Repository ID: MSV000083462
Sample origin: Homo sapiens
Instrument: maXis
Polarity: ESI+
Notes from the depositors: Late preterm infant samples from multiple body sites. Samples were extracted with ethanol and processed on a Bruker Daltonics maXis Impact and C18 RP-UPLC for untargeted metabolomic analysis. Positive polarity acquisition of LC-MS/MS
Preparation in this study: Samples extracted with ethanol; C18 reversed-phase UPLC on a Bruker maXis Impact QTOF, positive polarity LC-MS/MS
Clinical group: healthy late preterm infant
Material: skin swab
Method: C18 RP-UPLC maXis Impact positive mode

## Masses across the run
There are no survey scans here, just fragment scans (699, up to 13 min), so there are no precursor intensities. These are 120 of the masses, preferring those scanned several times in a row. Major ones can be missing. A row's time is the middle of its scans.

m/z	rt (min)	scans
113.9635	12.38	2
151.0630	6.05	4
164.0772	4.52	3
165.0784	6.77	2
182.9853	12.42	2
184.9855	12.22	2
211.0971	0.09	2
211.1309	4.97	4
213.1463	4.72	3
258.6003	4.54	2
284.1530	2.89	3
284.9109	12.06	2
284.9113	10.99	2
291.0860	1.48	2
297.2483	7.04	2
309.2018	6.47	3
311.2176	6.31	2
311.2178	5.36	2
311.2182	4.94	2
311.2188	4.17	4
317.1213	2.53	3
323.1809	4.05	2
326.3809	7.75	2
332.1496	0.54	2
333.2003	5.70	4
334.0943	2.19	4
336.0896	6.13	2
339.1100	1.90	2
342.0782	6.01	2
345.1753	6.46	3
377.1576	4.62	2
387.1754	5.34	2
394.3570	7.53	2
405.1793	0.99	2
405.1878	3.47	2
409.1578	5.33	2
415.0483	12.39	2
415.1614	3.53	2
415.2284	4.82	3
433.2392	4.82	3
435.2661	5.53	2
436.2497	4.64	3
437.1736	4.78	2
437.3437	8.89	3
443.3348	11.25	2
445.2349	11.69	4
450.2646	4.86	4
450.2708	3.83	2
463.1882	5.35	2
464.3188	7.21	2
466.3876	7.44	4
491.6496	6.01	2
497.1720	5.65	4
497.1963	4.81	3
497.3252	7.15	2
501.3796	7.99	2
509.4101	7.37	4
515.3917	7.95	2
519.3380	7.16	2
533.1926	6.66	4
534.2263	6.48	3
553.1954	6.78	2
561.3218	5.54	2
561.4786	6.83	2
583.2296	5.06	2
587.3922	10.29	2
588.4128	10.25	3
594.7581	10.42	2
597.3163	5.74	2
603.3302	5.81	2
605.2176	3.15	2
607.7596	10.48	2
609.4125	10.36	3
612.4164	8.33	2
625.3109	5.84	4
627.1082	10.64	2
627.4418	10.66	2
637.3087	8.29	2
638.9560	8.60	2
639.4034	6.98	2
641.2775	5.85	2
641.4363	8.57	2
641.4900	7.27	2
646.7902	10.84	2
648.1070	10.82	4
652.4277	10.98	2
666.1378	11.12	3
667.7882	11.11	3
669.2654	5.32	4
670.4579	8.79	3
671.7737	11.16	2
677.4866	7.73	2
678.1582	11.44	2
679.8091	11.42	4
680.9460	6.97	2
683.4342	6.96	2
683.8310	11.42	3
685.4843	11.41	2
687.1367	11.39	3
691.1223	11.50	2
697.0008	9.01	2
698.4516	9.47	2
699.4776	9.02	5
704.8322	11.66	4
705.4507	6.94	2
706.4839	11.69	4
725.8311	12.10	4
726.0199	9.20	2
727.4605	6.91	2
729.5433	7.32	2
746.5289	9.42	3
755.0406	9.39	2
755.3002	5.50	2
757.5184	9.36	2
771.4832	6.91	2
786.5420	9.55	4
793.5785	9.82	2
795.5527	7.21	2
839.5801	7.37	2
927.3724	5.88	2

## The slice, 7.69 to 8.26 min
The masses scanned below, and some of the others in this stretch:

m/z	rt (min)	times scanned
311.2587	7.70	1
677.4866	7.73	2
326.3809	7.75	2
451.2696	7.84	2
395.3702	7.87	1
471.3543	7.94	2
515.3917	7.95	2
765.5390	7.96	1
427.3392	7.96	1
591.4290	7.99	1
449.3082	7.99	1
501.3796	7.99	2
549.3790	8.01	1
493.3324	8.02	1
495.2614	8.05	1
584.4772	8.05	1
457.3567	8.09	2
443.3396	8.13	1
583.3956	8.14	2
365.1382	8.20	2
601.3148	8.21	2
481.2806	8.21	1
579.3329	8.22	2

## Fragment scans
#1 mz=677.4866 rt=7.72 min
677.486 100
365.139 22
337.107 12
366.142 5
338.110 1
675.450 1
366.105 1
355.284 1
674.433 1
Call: Tentative composition C34H70NaO11+. This ion alone may not settle the call.

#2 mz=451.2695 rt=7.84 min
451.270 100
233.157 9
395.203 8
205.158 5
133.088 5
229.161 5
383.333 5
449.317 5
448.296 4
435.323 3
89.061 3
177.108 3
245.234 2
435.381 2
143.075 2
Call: Tentative composition C23H40NaO7+. This ion alone may not settle the call.

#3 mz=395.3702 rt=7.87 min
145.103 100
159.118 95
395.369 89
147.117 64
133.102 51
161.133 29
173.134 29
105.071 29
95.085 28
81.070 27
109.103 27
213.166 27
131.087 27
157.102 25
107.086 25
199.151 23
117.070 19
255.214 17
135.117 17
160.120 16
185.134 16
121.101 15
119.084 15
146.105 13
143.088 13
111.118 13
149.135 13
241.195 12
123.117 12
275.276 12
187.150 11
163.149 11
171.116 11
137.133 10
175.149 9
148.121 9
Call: Tentative composition C29H47+. Class: Steroids and steroid derivatives.
Chance of each structure: 0.19 Ikshusterol, CCC(CCC(C)C1CCC2C3C(O)C=C4CC(O)CCC4(C)C3CCC12C)C(C)C as [M+H-2H2O]+ | 0.04 Stigmast-4-ene-3,6-diol, CCC(CCC(C)C1CCC2C3CC(O)C4=CC(O)CCC4(C)C3CCC12C)C(C)C as [M+H-2H2O]+ | 0.04 CCC(CCC(C)C1CCC2C3C=CC4=CC=CCC4(C)C3CCC12C)C(C)C as [M+H]+ | 0.73 something else
Annotated peaks: 81.070: C6H9+ | 95.085: C7H11+ | 105.071: C8H9+ | 107.086: C8H11+ | 109.103: C8H13+ | 111.118: C8H15+ | 117.070: C9H9+ | 119.084: C9H11+ | 121.101: C9H13+ | 123.117: C9H15+ | 131.087: C10H11+ | 133.102: C10H13+ | 135.117: C10H15+ | 137.133: C10H17+ | 145.103: C11H13+ | 147.117: C11H15+ | 157.102: C12H13+ | 159.118: C12H15+ | 161.133: C12H17+ | 163.149: C12H19+ | 171.116: C13H15+ | 173.134: C13H17+ | 175.149: C13H19+ | 185.134: C14H17+ | 187.150: C14H19+ | 199.151: C15H19+ | 213.166: C16H21+ | 241.195: C18H25+ | 275.276: C20H35+ | 395.369: precursor

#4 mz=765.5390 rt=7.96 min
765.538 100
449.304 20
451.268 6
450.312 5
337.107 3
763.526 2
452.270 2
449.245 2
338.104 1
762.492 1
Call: Tentative composition C42H79NaO8P+. This ion alone may not settle the call.
Annotated peaks: 449.245: C23H39NaO5P+ | 765.538: precursor

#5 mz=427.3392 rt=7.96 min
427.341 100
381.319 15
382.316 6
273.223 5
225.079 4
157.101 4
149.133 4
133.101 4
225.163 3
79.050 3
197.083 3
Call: Losses from the precursor: CH3NO to 382.316. Small ions: 149.133 C11H17+. Formula: undetermined. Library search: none.

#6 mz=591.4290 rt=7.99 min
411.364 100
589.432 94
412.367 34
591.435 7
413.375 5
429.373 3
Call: Tentative composition C35H59O7+.
Chance of each structure for C35H58O7 [M+H]+: 0.29 CCC(CCC(C)C1CCC2C3C(=O)C=C4CC(OC5OC(CO)C(O)C(O)C5O)CCC4(C)C3CCC12C)C(C)C | 0.71 something else
Annotated peaks: 411.364: C29H47O+ | 413.375: C29H49O+

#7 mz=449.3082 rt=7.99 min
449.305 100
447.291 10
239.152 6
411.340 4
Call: Tentative composition C28H42NaO3+. This ion alone may not settle the call.

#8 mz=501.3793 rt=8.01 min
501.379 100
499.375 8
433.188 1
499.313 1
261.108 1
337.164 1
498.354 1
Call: Tentative composition C26H54NaO7+. This ion alone may not settle the call.

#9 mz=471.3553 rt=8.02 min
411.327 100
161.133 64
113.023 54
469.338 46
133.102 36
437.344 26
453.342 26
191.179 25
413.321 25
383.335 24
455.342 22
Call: Tentative composition C29H47N2O3+. A better scan would help confirm this.
Annotated peaks: 113.023: C5H5O3+ | 133.102: C10H13+ | 161.133: C12H17+ | 191.179: C14H23+ | 383.335: C27H43O+ | 411.327: C28H43O2+ | 413.321: C26H41N2O2+

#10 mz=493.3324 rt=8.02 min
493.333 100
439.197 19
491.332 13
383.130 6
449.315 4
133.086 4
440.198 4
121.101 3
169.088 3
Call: Tentative composition C30H46NaO4+. This ion alone may not settle the call.

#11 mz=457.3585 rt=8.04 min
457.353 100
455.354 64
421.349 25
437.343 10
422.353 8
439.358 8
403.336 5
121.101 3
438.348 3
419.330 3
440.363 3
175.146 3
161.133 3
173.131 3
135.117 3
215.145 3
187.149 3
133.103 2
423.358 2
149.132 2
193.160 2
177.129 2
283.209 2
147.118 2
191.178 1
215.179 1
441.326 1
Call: Tentative composition C30H47O3+. The selected precursor is its M+2 isotope peak.

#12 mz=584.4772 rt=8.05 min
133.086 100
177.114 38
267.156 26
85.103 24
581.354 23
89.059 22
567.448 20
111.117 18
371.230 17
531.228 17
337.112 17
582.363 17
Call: Tentative composition C30H66NO9+. A better scan would help confirm this.
Annotated peaks: 85.103: C6H13+ | 89.059: C4H9O2+ | 111.117: C8H15+ | 133.086: C6H13O3+ | 267.156: C15H23O4+ | 371.230: C16H35O9+ | 567.448: C30H63O9+

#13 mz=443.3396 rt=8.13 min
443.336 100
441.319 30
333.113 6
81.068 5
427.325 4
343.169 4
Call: Tentative formulas, best first: C25H47O6+, score 0.16. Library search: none.

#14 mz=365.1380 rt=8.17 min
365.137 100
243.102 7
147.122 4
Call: Likely formula C20H22O5 ([M+Na]+, ion C20H22NaO5+). Class: Benzene and substituted derivatives. A better scan would help confirm this.
Chance of each structure for C20H22O5 [M+Na]+: 0.23 Di(propylene glycol) dibenzoate, CC(COCC(C)OC(=O)c1ccccc1)OC(=O)c1ccccc1 | 0.16 2-(2-benzoyloxypropoxy)propyl benzoate, CC(COC(=O)c1ccccc1)OCC(C)OC(=O)c1ccccc1 | 0.12 3-(3-benzoyloxypropoxy)propyl benzoate, O=C(OCCCOCCCOC(=O)c1ccccc1)c1ccccc1 | 0.05 2-(1-benzoyloxypropan-2-yloxy)propyl benzoate, CC(COC(=O)c1ccccc1)OC(C)COC(=O)c1ccccc1 | 0.44 something else

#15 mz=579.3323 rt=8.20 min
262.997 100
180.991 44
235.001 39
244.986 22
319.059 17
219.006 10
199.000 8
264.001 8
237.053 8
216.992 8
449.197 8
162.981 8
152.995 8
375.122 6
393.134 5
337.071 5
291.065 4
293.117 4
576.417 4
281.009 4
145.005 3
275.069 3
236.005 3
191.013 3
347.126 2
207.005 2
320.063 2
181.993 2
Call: Likely formula C28H51O10P ([M+H]+, ion C28H52O10P+). A better scan would help confirm this.
Chance of each structure for C28H51O10P [M+H]+: 0.13 CCCCOC(=O)CC(C(=O)OCCCC)P(=O)(OCCCC)C(CC(=O)OCCCC)C(=O)OCCCC (in silico) | 0.87 something else
Annotated peaks: 152.995: C3H6O5P+ | 162.981: C4H4O5P+ | 180.991: C4H6O6P+ | 199.000: C4H8O7P+ | 216.992: C7H6O6P+ | 244.986: C8H6O7P+ | 337.071: C12H18O9P+ | 393.134: C16H26O9P+ | 449.197: C20H34O9P+

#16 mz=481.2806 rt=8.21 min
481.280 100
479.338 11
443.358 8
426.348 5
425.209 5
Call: Tentative composition C32H37N2O2+. A better scan would help confirm this.

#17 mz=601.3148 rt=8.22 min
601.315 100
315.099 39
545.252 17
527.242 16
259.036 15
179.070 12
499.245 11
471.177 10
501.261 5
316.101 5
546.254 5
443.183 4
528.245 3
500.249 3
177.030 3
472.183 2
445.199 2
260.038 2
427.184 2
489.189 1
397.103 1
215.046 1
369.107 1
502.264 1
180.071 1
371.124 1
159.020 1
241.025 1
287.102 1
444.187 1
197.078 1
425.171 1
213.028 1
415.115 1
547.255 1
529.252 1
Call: Comes out with scan 15, and the two masses fit one molecule, C28H51O10P, as [M+H]+ there and [M+Na]+ here. So this ion is probably C28H51NaO10P+.
Annotated peaks: 427.184: C19H33NaO7P+ | 443.183: C19H33NaO8P+ | 471.177: C20H33NaO9P+ | 527.242: C24H41NaO9P+ | 545.252: C24H43NaO10P+ | 601.315: precursor

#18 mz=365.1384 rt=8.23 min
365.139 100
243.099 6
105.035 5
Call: Tentative composition C20H22NaO5+.
Chance of each structure for C20H22O5 [M+Na]+: 0.29 Di(propylene glycol) dibenzoate, CC(COCC(C)OC(=O)c1ccccc1)OC(=O)c1ccccc1 | 0.09 2-(2-benzoyloxypropoxy)propyl benzoate, CC(COC(=O)c1ccccc1)OCC(C)OC(=O)c1ccccc1 | 0.06 3-(3-benzoyloxypropoxy)propyl benzoate, O=C(OCCCOCCCOC(=O)c1ccccc1)c1ccccc1 | 0.05 [2-(benzoyloxymethyl)-2-(hydroxymethyl)butyl] benzoate, CCC(CO)(COC(=O)c1ccccc1)COC(=O)c1ccccc1 | 0.51 something else
Annotated peaks: 105.035: C7H5O+ | 243.099: C13H16NaO3+ | 365.139: precursor

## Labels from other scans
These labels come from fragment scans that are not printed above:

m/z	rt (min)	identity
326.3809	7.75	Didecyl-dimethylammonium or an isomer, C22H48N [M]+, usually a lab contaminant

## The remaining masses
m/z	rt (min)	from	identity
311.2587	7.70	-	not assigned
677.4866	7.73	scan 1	tentatively C34H70NaO11+
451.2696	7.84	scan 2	tentatively C23H40NaO7+
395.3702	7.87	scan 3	tentatively C29H47+
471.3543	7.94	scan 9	tentatively C29H47N2O3+
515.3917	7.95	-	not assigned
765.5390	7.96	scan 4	tentatively C42H79NaO8P+
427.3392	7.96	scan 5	not assigned
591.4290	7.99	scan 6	tentatively C35H59O7+
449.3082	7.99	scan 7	tentatively C28H42NaO3+
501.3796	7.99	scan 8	tentatively C26H54NaO7+
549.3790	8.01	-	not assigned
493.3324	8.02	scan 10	tentatively C30H46NaO4+
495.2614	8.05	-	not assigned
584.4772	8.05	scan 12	tentatively C30H66NO9+
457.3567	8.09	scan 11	perhaps an isotope peak of C30H47O3+
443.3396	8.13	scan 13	not assigned
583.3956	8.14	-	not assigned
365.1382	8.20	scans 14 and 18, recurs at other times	probably C20H22O5 [M+Na]+ (perhaps background, or a peak's tail)
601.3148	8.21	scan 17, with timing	probably [M+Na]+ of the molecule that gives 579.3329 (C28H51O10P)
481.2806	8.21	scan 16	tentatively C32H37N2O2+
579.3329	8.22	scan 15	probably C28H51O10P [M+H]+

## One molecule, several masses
- At 8.22 min, 2 masses probably come from one molecule, C28H51O10P: 579.3329 [M+H]+ and 601.3148 [M+Na]+.